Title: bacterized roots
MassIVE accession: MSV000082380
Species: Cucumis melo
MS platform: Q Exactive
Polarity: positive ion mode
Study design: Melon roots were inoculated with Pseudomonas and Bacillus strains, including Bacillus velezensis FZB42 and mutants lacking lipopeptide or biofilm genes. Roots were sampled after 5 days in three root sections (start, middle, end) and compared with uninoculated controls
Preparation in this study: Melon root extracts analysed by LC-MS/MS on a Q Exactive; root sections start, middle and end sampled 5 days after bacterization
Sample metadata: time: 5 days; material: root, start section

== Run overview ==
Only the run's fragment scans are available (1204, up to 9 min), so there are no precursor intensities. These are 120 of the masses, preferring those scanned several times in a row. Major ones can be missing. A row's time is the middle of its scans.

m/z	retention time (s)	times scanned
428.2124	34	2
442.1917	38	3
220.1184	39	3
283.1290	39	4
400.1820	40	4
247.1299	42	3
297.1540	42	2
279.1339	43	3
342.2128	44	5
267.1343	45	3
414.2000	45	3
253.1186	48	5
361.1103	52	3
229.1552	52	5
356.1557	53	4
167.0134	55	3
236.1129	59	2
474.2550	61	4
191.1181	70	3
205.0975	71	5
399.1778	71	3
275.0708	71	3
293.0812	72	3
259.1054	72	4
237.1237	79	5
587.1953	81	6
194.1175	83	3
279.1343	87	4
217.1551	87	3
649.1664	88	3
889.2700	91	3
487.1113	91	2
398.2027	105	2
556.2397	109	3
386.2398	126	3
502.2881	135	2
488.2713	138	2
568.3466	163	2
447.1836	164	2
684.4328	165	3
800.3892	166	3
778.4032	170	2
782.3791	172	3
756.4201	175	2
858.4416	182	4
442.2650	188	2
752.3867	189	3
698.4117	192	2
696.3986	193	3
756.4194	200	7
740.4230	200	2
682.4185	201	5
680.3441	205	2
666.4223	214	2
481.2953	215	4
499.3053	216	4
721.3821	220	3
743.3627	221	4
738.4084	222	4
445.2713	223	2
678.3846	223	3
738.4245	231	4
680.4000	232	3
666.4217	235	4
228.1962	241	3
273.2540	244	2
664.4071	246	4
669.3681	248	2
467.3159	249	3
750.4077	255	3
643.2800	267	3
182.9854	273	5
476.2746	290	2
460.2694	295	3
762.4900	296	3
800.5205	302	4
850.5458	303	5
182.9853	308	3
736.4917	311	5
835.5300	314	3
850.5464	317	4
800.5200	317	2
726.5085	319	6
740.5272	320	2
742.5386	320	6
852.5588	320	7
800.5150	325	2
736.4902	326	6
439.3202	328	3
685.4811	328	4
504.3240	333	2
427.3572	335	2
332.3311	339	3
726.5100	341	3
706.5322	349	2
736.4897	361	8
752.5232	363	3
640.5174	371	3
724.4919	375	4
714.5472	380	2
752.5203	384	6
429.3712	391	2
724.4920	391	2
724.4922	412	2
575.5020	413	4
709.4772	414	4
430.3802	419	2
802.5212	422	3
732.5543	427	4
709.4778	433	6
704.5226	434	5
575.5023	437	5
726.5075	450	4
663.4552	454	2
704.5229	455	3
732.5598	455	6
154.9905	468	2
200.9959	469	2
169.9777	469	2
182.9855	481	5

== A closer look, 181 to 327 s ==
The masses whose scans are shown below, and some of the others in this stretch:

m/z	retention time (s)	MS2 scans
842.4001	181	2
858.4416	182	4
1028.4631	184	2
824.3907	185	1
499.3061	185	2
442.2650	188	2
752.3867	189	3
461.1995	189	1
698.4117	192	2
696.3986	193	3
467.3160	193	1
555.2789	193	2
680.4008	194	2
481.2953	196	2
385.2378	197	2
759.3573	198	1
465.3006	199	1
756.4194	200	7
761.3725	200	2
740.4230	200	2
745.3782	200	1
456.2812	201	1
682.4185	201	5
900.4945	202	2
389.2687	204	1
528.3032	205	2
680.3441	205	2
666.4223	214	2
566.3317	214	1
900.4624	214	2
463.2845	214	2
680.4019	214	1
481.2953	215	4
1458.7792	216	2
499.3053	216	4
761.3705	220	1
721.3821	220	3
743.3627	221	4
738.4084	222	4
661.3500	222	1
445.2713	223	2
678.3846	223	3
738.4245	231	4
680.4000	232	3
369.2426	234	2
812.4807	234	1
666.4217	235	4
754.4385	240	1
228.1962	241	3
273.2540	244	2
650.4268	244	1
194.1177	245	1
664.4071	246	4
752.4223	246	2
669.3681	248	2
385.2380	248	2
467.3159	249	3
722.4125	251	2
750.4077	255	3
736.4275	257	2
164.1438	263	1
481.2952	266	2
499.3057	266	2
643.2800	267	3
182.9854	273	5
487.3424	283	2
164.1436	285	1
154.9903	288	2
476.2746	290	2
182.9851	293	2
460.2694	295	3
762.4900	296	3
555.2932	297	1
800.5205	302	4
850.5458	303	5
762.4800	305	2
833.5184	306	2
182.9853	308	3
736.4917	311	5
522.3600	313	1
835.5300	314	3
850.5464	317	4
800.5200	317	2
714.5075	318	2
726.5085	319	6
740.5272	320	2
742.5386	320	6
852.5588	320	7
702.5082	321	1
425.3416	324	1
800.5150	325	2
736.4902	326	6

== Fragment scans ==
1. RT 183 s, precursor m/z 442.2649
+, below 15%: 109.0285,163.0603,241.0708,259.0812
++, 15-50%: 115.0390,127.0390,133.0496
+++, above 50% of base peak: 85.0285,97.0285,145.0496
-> C19H36O10, seen as [M+NH4]+. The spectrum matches 2-octoxy-6-[[(2S,3R,4S,5R)-3,4,5-trihydroxyoxan-2-yl]oxymethyl]oxane-3,4,5-triol, CCCCCCCCOC1OC(COC2OCC(O)C(O)C2O)C(O)C(O)C1O (MSI level 2). Stereochemistry is not determined.
Peaks: 85.0285 C4H5O2+; 97.0285 C5H5O2+; 109.0285 C6H5O2+; 115.0390 C5H7O3+; 127.0390 C6H7O3+; 133.0496 C5H9O4+; 145.0496 C6H9O4+; 163.0603 C6H11O5+; 241.0708 C11H13O6+

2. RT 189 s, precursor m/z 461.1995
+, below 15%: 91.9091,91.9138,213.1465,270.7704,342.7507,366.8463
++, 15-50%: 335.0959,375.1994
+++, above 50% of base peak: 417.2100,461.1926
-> Candidate ion formulas, none certain: C19H34NaO11+ 0.29. Mass differences fit CO2 to 417.2100, C3H2O3 to 375.1994.

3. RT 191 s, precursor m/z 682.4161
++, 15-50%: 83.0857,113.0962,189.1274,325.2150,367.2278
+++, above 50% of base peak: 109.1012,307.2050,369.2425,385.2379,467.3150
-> Ion C36H60NO11+, likely [M+NH4]+ of C36H56O11; structure open. Confidence 0.98. Likely class: Steroids and steroid derivatives.
Peaks: 83.0857 C6H11+; 109.1012 C8H13+; 113.0962 C7H13O+; 189.1274 C13H17O+; 307.2050 C22H27O+; 325.2150 C22H29O2+; 367.2278 C24H31O3+; 369.2425 C24H33O3+; 385.2379 C24H33O4+

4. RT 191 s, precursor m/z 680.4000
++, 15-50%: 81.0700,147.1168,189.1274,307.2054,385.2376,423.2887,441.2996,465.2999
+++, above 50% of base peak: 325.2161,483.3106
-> Ion C36H58NO11+, likely [M+NH4]+ of C36H54O11; structure open. Confidence 0.94. Likely class: Steroids and steroid derivatives.
Peaks: 81.0700 C6H9+; 147.1168 C11H15+; 189.1274 C13H17O+; 307.2054 C22H27O+; 325.2161 C22H29O2+; 385.2376 C24H33O4+; 423.2887 C28H39O3+; 441.2996 C28H41O4+; 483.3106 C30H43O5+

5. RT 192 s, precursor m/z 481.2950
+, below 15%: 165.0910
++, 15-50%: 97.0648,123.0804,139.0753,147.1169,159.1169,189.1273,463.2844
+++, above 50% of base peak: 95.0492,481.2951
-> Ion formula C30H41O5+; adduct and structure open. Confidence 1.00. Likely class: Steroids and steroid derivatives.
Peaks: 95.0492 C6H7O+; 97.0648 C6H9O+; 123.0804 C8H11O+; 139.0753 C8H11O2+; 147.1169 C11H15+; 159.1169 C12H15+; 165.0910 C10H13O2+; 189.1273 C13H17O+; 463.2844 C30H39O4+ (H2O lost); 481.2951 C30H41O5+ (precursor)

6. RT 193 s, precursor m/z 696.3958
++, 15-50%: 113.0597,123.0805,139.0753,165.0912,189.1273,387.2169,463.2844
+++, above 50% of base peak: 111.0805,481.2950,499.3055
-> Formula C36H54O12, ion [M+NH4]+. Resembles arvenin III (CC(C)(O)C=CC(=O)C(C)(O)C1C(O)CC2(C)C3CC=C4C(CC(OC5OC(CO)C(O)C(O)C5O)C(=O)C4(C)C)C3(C)C(=O)CC12C) but not peak for peak; possibly an isomer.
Peaks: 111.0805 C7H11O+; 113.0597 C6H9O2+; 123.0805 C8H11O+; 139.0753 C8H11O2+; 189.1273 C13H17O+; 387.2169 C23H31O5+; 499.3055 C30H43O6+

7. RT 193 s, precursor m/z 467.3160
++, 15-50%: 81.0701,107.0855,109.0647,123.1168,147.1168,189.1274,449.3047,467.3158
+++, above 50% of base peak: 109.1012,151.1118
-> Ion formula C30H43O4+; adduct and structure open. May be an in-source fragment. Confidence 0.97.
Peaks: 81.0701 C6H9+; 107.0855 C8H11+; 109.0647 C7H9O+; 109.1012 C8H13+; 123.1168 C9H15+; 147.1168 C11H15+; 151.1118 C10H15O+; 189.1274 C13H17O+; 449.3047 C30H41O3+ (H2O lost); 467.3158 C30H43O4+ (precursor)

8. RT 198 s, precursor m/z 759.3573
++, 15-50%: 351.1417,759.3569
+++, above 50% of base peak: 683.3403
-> Ion C38H56NaO14+, likely [M+Na]+ of C38H56O14; structure open. Confidence 0.99.
Peaks: 351.1417 C16H24NaO7+; 759.3569 C38H56NaO14+ (precursor)
Candidates for C38H56O14 [M+Na]+, with the chance of each: CC(=O)OC(C)(C)C=CC(=O)C(C)(O)C1C(O)CC2(C)C3CC=C4C(CC(OC5OC(CO)C(O)C(O)C5O)C(=O)C4(C)C)C3(CO)C(=O)CC12C: 0.06; CC(C)(C=CC(=O)C(C)(O)C1C(O)CC2(C)C3CC=C4C(CC(OC5OC(CO)C(O)C(O)C5O)C(=O)C4(C)C)C3(C)C(=O)CC12C)OC(=O)CO (in silico): 0.04; other: 0.90

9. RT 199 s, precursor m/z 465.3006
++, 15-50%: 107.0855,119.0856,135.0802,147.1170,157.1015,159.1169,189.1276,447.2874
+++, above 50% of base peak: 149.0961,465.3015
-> Ion formula C30H41O4+; adduct and structure open. Confidence 1.00.
Peaks: 107.0855 C8H11+; 119.0856 C9H11+; 135.0802 C9H11O+; 147.1170 C11H15+; 149.0961 C10H13O+; 157.1015 C12H13+; 159.1169 C12H15+; 189.1276 C13H17O+; 465.3015 C30H41O4+ (precursor)

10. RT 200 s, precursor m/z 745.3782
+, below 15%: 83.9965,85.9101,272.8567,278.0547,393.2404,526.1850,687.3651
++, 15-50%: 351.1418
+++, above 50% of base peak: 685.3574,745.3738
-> Tentatively Arvenin II, CC(=O)OC(C)(C)CCC(=O)C(C)(O)C1C(O)CC2(C)C3CC=C4C(CC(OC5OC(CO)C(O)C(O)C5O)C(=O)C4(C)C)C3(C)C(=O)CC12C or a related isomer (C38H58O13, [M+Na]+). Confidence 0.55.
Peaks: 351.1418 C16H24NaO7+; 393.2404 C24H34NaO3+; 685.3574 C36H54NaO11+ (C2H4O2 lost); 745.3738 C38H58NaO13+ (precursor)
Candidates for C38H58O13 [M+Na]+, with the chance of each: Arvenin II, CC(=O)OC(C)(C)CCC(=O)C(C)(O)C1C(O)CC2(C)C3CC=C4C(CC(OC5OC(CO)C(O)C(O)C5O)C(=O)C4(C)C)C3(C)C(=O)CC12C: 0.44; CC(=O)OC(C)(C)C=CC(=O)C(C)(O)C1C(O)CC2(C)C3CC=C4C(CC(OC5OC(CO)C(O)C(O)C5O)C(O)C4(C)C)C3(C)C(=O)CC12C: 0.11; other: 0.45

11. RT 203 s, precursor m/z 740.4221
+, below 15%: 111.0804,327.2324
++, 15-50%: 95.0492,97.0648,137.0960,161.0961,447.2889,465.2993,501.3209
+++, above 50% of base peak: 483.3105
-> Appears at about the same time as scan 10, and the two masses fit one molecule, C38H58O13, as [M+Na]+ there and [M+NH4]+ here. So this ion is probably C38H62NO13+.
Peaks: 95.0492 C6H7O+; 97.0648 C6H9O+; 111.0804 C7H11O+; 137.0960 C9H13O+; 161.0961 C11H13O+; 327.2324 C22H31O2+; 483.3105 C30H43O5+; 501.3209 C30H45O6+
Candidates for C38H58O13 [M+NH4]+, with the chance of each: CC(=O)OC(C)(C)C=CC(=O)C(C)(O)C1C(O)CC2(C)C3CC=C4C(CC(OC5OC(CO)C(O)C(O)C5O)C(O)C4(C)C)C3(C)C(=O)CC12C: 0.20; other: 0.80

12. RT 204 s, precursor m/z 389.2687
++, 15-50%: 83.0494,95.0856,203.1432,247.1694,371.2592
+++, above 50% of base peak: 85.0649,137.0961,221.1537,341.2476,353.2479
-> Ion formula C24H37O4+; adduct and structure open. Confidence 0.97.
Peaks: 83.0494 C5H7O+; 85.0649 C5H9O+; 95.0856 C7H11+; 137.0961 C9H13O+; 203.1432 C14H19O+; 221.1537 C14H21O2+; 247.1694 C16H23O2+; 341.2476 C23H33O2+ (CH4O2 lost); 353.2479 C24H33O2+ (2 H2O lost); 371.2592 C24H35O3+ (H2O lost)

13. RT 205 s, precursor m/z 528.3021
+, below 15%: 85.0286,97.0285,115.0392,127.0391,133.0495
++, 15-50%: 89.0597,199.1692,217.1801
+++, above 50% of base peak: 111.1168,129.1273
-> Ion C23H46NO12+, likely [M+NH4]+ of C23H42O12; structure open. Confidence 0.97.
Peaks: 85.0286 C4H5O2+; 89.0597 C4H9O2+; 97.0285 C5H5O2+; 111.1168 C8H15+; 115.0392 C5H7O3+; 127.0391 C6H7O3+; 129.1273 C8H17O+; 133.0495 C5H9O4+; 199.1692 C12H23O2+; 217.1801 C12H25O3+

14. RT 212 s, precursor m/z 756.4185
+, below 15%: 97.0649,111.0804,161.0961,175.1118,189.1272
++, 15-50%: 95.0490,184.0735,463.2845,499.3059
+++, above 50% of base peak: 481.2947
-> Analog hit: Cucurbitacin B 2-O-beta-D-glucoside | CC(=O)OC(C)(C)C=CC(=O)C(C)(O)C1C(O)CC2(C)C3CC=C4C(CC(OC5OC(CO)C(O)C(O)C5O)C(=O)C4(C)C)C3(C)C(=O)CC12C | [M+NH4]+ | delta +18.0106 | +H2O. Ion formula C38H62NO14+. The scaffold is a hypothesis.
Peaks: 95.0490 C6H7O+; 97.0649 C6H9O+; 111.0804 C7H11O+; 161.0961 C11H13O+; 175.1118 C12H15O+; 189.1272 C13H17O+; 499.3059 C30H43O6+

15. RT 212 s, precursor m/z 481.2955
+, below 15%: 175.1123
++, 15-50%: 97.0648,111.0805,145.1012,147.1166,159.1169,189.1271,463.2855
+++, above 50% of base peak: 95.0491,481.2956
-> Ion formula C30H41O5+; adduct and structure open. Confidence 1.00.
Peaks: 95.0491 C6H7O+; 97.0648 C6H9O+; 111.0805 C7H11O+; 145.1012 C11H13+; 147.1166 C11H15+; 159.1169 C12H15+; 175.1123 C12H15O+; 189.1271 C13H17O+; 463.2855 C30H39O4+ (H2O lost); 481.2956 C30H41O5+ (precursor)

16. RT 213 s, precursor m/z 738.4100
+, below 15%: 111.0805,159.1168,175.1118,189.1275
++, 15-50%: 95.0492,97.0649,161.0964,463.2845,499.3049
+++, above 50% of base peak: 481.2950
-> C38H56O13, seen as [M+NH4]+. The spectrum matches Cucurbitacin B 2-O-beta-D-glucoside, CC(=O)OC(C)(C)C=CC(=O)C(C)(O)C1C(O)CC2(C)C3CC=C4C(CC(OC5OC(CO)C(O)C(O)C5O)C(=O)C4(C)C)C3(C)C(=O)CC12C (MSI level 2). Stereochemistry is not determined.
Peaks: 95.0492 C6H7O+; 97.0649 C6H9O+; 111.0805 C7H11O+; 159.1168 C12H15+; 161.0964 C11H13O+; 175.1118 C12H15O+; 189.1275 C13H17O+; 481.2950 C30H41O5+

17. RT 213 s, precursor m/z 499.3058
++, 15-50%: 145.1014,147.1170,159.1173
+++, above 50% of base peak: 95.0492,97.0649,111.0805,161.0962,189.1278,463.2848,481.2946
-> Ion formula C30H43O6+; adduct and structure open. Confidence 1.00.
Peaks: 95.0492 C6H7O+; 97.0649 C6H9O+; 111.0805 C7H11O+; 145.1014 C11H13+; 147.1170 C11H15+; 159.1173 C12H15+; 161.0962 C11H13O+; 189.1278 C13H17O+; 463.2848 C30H39O4+ (2 H2O lost); 481.2946 C30H41O5+ (H2O lost)

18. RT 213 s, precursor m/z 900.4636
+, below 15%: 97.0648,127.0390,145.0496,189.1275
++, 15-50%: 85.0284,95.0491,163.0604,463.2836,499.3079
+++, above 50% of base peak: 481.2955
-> Ion C44H70NO18+, likely [M+NH4]+ of C44H66O18; structure open. Confidence 0.89. Likely class: Steroids and steroid derivatives. This scan alone may not settle the call.
Peaks: 85.0284 C4H5O2+; 95.0491 C6H7O+; 97.0648 C6H9O+; 127.0390 C6H7O3+; 145.0496 C6H9O4+; 163.0604 C6H11O5+; 189.1275 C13H17O+; 463.2836 C30H39O4+; 481.2955 C30H41O5+; 499.3079 C30H43O6+

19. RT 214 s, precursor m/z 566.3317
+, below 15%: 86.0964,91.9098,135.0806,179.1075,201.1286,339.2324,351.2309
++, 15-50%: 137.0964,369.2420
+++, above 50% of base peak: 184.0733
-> Low-mass fragments fit 137.0964 C9H13O+, 135.0806 C9H11O+, 86.0964 C5H12N+.

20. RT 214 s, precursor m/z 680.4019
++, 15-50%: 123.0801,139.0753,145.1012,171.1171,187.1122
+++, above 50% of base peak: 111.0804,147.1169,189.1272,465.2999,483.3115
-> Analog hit: arvenin III | CC(C)(O)C=CC(=O)C(C)(O)C1C(O)CC2(C)C3CC=C4C(CC(OC5OC(CO)C(O)C(O)C5O)C(=O)C4(C)C)C3(C)C(=O)CC12C | [M+NH4]+ | delta -15.9949 | -O. Formula C36H54O11, [M+NH4]+. The formula is firmer than the structure.
Peaks: 111.0804 C7H11O+; 123.0801 C8H11O+; 139.0753 C8H11O2+; 145.1012 C11H13+; 147.1169 C11H15+; 171.1171 C13H15+; 187.1122 C13H15O+; 189.1272 C13H17O+; 483.3115 C30H43O5+

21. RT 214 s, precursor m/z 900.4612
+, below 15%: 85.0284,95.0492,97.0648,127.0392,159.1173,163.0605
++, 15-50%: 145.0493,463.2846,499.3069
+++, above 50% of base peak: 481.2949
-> Ion C44H70NO18+, likely [M+NH4]+ of C44H66O18; structure open. Confidence 0.94. Likely class: Steroids and steroid derivatives.
Peaks: 85.0284 C4H5O2+; 95.0492 C6H7O+; 97.0648 C6H9O+; 127.0392 C6H7O3+; 145.0493 C6H9O4+; 159.1173 C12H15+; 163.0605 C6H11O5+; 463.2846 C30H39O4+; 481.2949 C30H41O5+; 499.3069 C30H43O6+
Candidates for C44H66O18 [M+NH4]+, with the chance of each: CC(=O)OC(C)(C)C=CC(=O)C(C)(O)C1C(O)CC2(C)C3CC=C4C(CC(OC5OC(CO)C(O)C(O)C5OC5OC(CO)C(O)C(O)C5O)C(=O)C4(C)C)C3(C)C(=O)CC12C (in silico): 0.06; CC(=O)OC(C)(C)C=CC(=O)C(C)(O)C1C(O)CC2(C)C3CC=C4C(CC(OC5OC(CO)C(OC6OC(CO)C(O)C(O)C6O)C(O)C5O)C(=O)C4(C)C)C3(C)C(=O)CC12C (in silico): 0.04; other: 0.90

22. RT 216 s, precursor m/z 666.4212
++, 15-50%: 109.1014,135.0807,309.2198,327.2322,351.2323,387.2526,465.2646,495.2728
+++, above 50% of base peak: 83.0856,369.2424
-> Ion C36H60NO10+, likely [M+NH4]+ of C36H56O10; structure open. Confidence 0.98. Likely class: Steroids and steroid derivatives.
Peaks: 83.0856 C6H11+; 109.1014 C8H13+; 135.0807 C9H11O+; 327.2322 C22H31O2+; 351.2323 C24H31O2+; 369.2424 C24H33O3+; 387.2526 C24H35O4+

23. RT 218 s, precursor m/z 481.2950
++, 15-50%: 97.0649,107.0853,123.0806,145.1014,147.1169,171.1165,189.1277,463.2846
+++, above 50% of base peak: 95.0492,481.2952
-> Ion formula C30H41O5+; adduct and structure open. Confidence 1.00.
Peaks: 95.0492 C6H7O+; 97.0649 C6H9O+; 107.0853 C8H11+; 123.0806 C8H11O+; 145.1014 C11H13+; 147.1169 C11H15+; 171.1165 C13H15+; 189.1277 C13H17O+; 463.2846 C30H39O4+ (H2O lost); 481.2952 C30H41O5+ (precursor)

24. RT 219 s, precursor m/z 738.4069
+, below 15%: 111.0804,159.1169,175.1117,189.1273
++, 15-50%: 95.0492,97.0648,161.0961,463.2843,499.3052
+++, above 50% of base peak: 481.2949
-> [M+NH4]+, C38H56O13, O1C(CO)C(O)C(O)C(O)C1OC1CC2C(=CCC3C2(C)C(=O)CC2(C)C(C(C)(O)C(=O)C=CC(C)(C)OC(C)=O)C(O)CC32C)C(C)(C)C1=O, Cucurbitacin B 2-O-beta-D-glucoside [level 2] A positional isomer or stereoisomer could give the same spectrum.
Peaks: 95.0492 C6H7O+; 97.0648 C6H9O+; 111.0804 C7H11O+; 159.1169 C12H15+; 161.0961 C11H13O+; 175.1117 C12H15O+; 189.1273 C13H17O+; 481.2949 C30H41O5+

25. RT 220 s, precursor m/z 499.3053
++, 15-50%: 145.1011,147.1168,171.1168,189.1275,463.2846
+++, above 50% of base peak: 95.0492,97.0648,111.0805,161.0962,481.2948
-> Ion formula C30H43O6+; adduct and structure open. Confidence 1.00.
Peaks: 95.0492 C6H7O+; 97.0648 C6H9O+; 111.0805 C7H11O+; 145.1011 C11H13+; 147.1168 C11H15+; 161.0962 C11H13O+; 171.1168 C13H15+; 189.1275 C13H17O+; 463.2846 C30H39O4+ (2 H2O lost); 481.2948 C30H41O5+ (H2O lost)

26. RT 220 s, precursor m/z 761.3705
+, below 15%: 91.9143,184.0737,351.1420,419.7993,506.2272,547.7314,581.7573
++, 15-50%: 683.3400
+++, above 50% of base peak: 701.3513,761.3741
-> Ion C38H58NaO14+, likely [M+Na]+ of C38H58O14; structure open. Confidence 0.97. Likely class: Steroids and steroid derivatives.
Peaks: 351.1420 C16H24NaO7+; 701.3513 C36H54NaO12+ (C2H4O2 lost); 761.3741 C38H58NaO14+ (precursor)
Candidates for C38H58O14 [M+Na]+, with the chance of each: CC(=O)OC(C)(C)C=CC(=O)C(C)(O)C1C(O)CC2(C)C3C(O)C=C4C(CC(OC5OC(CO)C(O)C(O)C5O)C(O)C4(C)C)C3(C)C(=O)CC12C (in silico): 0.10; other: 0.90

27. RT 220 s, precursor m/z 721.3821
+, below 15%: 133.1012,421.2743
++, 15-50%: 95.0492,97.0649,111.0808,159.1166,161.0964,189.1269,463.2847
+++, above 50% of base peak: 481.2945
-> Comes out with scan 16, and the two masses fit one molecule, C38H56O13, as [M+NH4]+ there and [M+H]+ here. [M+H]+ of Cucurbitacin B 2-O-beta-D-glucoside (C38H56O13); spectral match. CC(=O)OC(C)(C)C=CC(=O)C(C)(O)C1C(O)CC2(C)C3CC=C4C(CC(OC5OC(CO)C(O)C(O)C5O)C(=O)C4(C)C)C3(C)C(=O)CC12C A positional isomer or stereoisomer could give the same spectrum.
Peaks: 95.0492 C6H7O+; 97.0649 C6H9O+; 111.0808 C7H11O+; 133.1012 C10H13+; 159.1166 C12H15+; 161.0964 C11H13O+; 189.1269 C13H17O+; 421.2743 C28H37O3+; 463.2847 C30H39O4+; 481.2945 C30H41O5+

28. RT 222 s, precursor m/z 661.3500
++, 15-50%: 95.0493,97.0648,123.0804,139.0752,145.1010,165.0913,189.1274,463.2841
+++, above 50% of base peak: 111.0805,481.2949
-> Candidate ion formulas, none certain: C36H54O9P+ 0.16. Low-mass fragments fit 145.1010 C11H13+, 123.0804 C8H11O+, 111.0805 C7H11O+, 97.0648 C6H9O+, 95.0493 C6H7O+.

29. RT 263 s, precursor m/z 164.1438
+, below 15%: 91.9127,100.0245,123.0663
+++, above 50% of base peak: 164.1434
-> Tentative composition C11H18N+.

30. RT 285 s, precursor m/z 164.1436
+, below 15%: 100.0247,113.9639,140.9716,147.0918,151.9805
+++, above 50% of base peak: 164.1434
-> Tentative composition C11H18N+.

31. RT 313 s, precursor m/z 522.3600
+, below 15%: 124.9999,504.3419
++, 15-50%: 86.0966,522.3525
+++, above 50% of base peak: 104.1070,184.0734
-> Low-mass fragments fit 104.1070 C5H14NO+, 86.0966 C5H12N+. Commonly read as 104.1070 (choline), though other structures fit.

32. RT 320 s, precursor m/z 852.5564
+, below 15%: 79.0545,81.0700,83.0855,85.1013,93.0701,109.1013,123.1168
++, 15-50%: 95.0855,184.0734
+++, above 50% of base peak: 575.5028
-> Ion formula C43H83NO13P+; adduct and structure open. Confidence 0.99.
Peaks: 81.0700 C6H9+; 83.0855 C6H11+; 85.1013 C6H13+; 95.0855 C7H11+; 109.1013 C8H13+; 123.1168 C9H15+; 184.0734 C5H15NO4P+; 575.5028 C37H67O4+

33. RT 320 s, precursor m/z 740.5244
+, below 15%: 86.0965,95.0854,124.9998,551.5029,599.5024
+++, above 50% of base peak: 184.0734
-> Ion formula C41H75NO8P+; adduct and structure open. Confidence 1.00.
Peaks: 86.0965 C5H12N+; 124.9998 C2H6O4P+; 184.0734 C5H15NO4P+; 551.5029 C35H67O4+; 599.5024 C39H67O4+

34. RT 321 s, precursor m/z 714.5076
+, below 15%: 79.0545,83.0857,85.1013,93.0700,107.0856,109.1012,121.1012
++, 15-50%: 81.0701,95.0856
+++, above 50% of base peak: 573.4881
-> phosphatidylethanolamine; PE 34:3; C39H72NO8P; [M+H]+. Sum composition; the individual chains are not resolved.
Peaks: 79.0545 C6H7+; 81.0701 C6H9+; 83.0857 C6H11+; 85.1013 C6H13+; 93.0700 C7H9+; 95.0856 C7H11+; 107.0856 C8H11+; 109.1012 C8H13+; 121.1012 C9H13+; 573.4881 C37H65O4+

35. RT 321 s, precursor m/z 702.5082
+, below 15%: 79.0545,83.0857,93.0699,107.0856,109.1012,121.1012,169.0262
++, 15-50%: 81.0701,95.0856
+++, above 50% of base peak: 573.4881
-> Ion formula C38H73NO8P+; adduct and structure open. Confidence 0.99.
Peaks: 79.0545 C6H7+; 81.0701 C6H9+; 83.0857 C6H11+; 93.0699 C7H9+; 95.0856 C7H11+; 107.0856 C8H11+; 109.1012 C8H13+; 121.1012 C9H13+; 169.0262 C4H10O5P+; 573.4881 C37H65O4+

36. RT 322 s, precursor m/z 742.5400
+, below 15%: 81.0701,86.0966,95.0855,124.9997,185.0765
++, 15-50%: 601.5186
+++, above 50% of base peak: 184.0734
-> Ion formula C41H77NO8P+; adduct and structure open. Confidence 1.00. Likely class: Glycerophospholipids.
Peaks: 86.0966 C5H12N+; 95.0855 C7H11+; 124.9997 C2H6O4P+; 184.0734 C5H15NO4P+; 601.5186 C39H69O4+

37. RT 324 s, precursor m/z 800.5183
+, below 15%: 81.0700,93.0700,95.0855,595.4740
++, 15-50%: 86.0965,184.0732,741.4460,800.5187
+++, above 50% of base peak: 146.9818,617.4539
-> Ion C44H76NNaO8P+, likely [M+Na]+ of C44H76NO8P; structure open. Confidence 0.95.
Peaks: 81.0700 C6H9+; 86.0965 C5H12N+; 93.0700 C7H9+; 95.0855 C7H11+; 146.9818 C2H5NaO4P+; 595.4740 C39H63O4+; 741.4460 C41H67NaO8P+ (C3H9N lost); 800.5187 C44H76NNaO8P+ (precursor)

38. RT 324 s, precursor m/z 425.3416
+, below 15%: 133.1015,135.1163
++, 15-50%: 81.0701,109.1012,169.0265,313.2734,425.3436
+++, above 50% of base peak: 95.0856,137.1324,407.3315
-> Ion formula C29H45O2+; adduct and structure open. Confidence 0.97.
Peaks: 81.0701 C6H9+; 95.0856 C7H11+; 109.1012 C8H13+; 133.1015 C10H13+; 135.1163 C10H15+; 137.1324 C10H17+; 407.3315 C29H43O+ (H2O lost); 425.3436 C29H45O2+ (precursor)

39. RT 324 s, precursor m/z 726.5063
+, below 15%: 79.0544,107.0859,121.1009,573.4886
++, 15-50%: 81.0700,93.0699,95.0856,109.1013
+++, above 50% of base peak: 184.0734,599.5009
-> Fragments are those of a phosphatidylcholine. Mass fits PC 32:4, C40H72NO8P, as [M+H]+. Only the total of carbons and double bonds is known.
Peaks: 79.0544 C6H7+; 81.0700 C6H9+; 93.0699 C7H9+; 95.0856 C7H11+; 107.0859 C8H11+; 109.1013 C8H13+; 121.1009 C9H13+; 184.0734 C5H15NO4P+; 573.4886 C37H65O4+; 599.5009 C39H67O4+

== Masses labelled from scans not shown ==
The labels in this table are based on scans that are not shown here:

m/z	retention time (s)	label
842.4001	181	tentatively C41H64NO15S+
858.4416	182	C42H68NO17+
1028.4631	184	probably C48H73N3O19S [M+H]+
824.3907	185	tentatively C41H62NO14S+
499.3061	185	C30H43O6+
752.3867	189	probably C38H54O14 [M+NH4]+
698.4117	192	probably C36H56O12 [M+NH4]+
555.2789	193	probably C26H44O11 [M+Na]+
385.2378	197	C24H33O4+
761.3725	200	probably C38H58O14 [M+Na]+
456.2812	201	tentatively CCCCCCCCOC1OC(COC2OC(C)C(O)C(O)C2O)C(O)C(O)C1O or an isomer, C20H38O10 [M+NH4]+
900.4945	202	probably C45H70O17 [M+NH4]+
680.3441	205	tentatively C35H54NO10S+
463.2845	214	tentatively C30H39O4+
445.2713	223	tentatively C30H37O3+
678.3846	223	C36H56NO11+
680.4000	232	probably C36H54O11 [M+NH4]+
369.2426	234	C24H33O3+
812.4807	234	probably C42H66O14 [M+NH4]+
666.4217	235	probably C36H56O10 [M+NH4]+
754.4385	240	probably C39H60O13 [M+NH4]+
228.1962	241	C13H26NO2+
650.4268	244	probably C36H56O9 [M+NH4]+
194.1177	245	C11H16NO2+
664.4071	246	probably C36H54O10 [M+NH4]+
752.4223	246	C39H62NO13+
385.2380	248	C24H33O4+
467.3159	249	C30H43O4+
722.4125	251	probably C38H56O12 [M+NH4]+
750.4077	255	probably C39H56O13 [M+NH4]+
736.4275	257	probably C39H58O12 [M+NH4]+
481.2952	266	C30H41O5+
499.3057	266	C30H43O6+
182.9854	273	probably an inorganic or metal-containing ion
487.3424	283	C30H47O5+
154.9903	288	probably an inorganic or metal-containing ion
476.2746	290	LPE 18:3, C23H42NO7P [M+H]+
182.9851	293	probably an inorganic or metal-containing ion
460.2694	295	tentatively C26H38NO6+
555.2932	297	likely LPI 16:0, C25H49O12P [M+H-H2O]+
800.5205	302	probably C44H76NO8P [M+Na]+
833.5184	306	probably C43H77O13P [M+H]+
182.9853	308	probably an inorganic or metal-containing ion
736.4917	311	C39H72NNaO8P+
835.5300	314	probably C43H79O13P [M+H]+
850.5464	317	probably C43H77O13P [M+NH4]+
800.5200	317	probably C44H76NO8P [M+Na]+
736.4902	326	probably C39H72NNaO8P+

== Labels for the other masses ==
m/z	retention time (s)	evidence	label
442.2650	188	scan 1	putatively 2-octoxy-6-[[(2S,3R,4S,5R)-3,4,5-trihydroxyoxan-2-yl]oxymethyl]oxane-3,4,5-triol or an isomer, C19H36O10 [M+NH4]+
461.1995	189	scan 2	unknown
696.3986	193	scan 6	tentatively arvenin III or an isomer, C36H54O12 [M+NH4]+
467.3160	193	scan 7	C30H43O4+
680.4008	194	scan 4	probably C36H54O11 [M+NH4]+
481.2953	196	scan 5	C30H41O5+
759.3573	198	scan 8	probably C38H56O14 [M+Na]+
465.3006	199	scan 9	C30H41O4+
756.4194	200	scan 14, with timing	probably [M+NH4]+ of the molecule that gives 761.3725 (C38H58O14)
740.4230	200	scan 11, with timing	probably [M+NH4]+ of the molecule that gives 745.3782 (tentatively Arvenin II or an isomer)
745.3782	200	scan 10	tentatively Arvenin II or an isomer, C38H58O13 [M+Na]+
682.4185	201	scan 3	probably C36H56O11 [M+NH4]+
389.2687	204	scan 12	C24H37O4+
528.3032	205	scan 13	probably C23H42O12 [M+NH4]+
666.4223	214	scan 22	probably C36H56O10 [M+NH4]+
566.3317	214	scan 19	unknown
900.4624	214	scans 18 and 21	probably C44H66O18 [M+NH4]+
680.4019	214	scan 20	probably C36H54O11 [M+NH4]+
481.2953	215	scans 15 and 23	C30H41O5+
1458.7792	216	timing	probably [2M+NH4]+ of the molecule that gives 721.3821 (putatively Cucurbitacin B 2-O-beta-D-glucoside or an isomer)
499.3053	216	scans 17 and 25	C30H43O6+
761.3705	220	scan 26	probably C38H58O14 [M+Na]+
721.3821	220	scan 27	putatively Cucurbitacin B 2-O-beta-D-glucoside or an isomer, C38H56O13 [M+H]+
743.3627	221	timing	probably [M+Na]+ of the molecule that gives 721.3821 (putatively Cucurbitacin B 2-O-beta-D-glucoside or an isomer)
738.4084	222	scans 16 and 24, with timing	probably [M+NH4]+ of the molecule that gives 721.3821 (putatively Cucurbitacin B 2-O-beta-D-glucoside or an isomer)
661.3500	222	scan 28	unknown
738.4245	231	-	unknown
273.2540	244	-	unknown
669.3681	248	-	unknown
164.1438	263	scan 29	tentatively C11H18N+
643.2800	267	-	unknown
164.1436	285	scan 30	tentatively C11H18N+
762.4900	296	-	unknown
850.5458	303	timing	probably [M+NH4]+ of the molecule that gives 833.5184 (C43H77O13P)
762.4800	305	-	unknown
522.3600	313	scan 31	unknown
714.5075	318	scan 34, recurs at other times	PE 34:3, C39H72NO8P [M+H]+ (perhaps background, or a peak's tail)
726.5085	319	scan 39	PC 32:4, C40H72NO8P [M+H]+
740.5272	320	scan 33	C41H75NO8P+
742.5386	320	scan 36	C41H77NO8P+
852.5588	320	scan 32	C43H83NO13P+
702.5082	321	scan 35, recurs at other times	C38H73NO8P+ (perhaps background, or a peak's tail)
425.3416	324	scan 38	C29H45O2+
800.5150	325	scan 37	probably C44H76NO8P [M+Na]+

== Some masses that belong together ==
- At 200 s, 2 masses probably come from one molecule, C38H58O14: 761.3725 [M+Na]+ and 756.4194 [M+NH4]+.
- At 200 s, 2 masses probably come from one molecule, tentatively Arvenin II or an isomer (C38H58O13): 745.3782 [M+Na]+ and 740.4230 [M+NH4]+.
- At 220 s, 4 masses probably come from one molecule, putatively Cucurbitacin B 2-O-beta-D-glucoside or an isomer (C38H56O13): 721.3821 [M+H]+, 743.3627 [M+Na]+, 738.4084 [M+NH4]+ and 1458.7792 [2M+NH4]+.
- At 306 s, 2 masses probably come from one molecule, C43H77O13P: 833.5184 [M+H]+ and 850.5458 [M+NH4]+.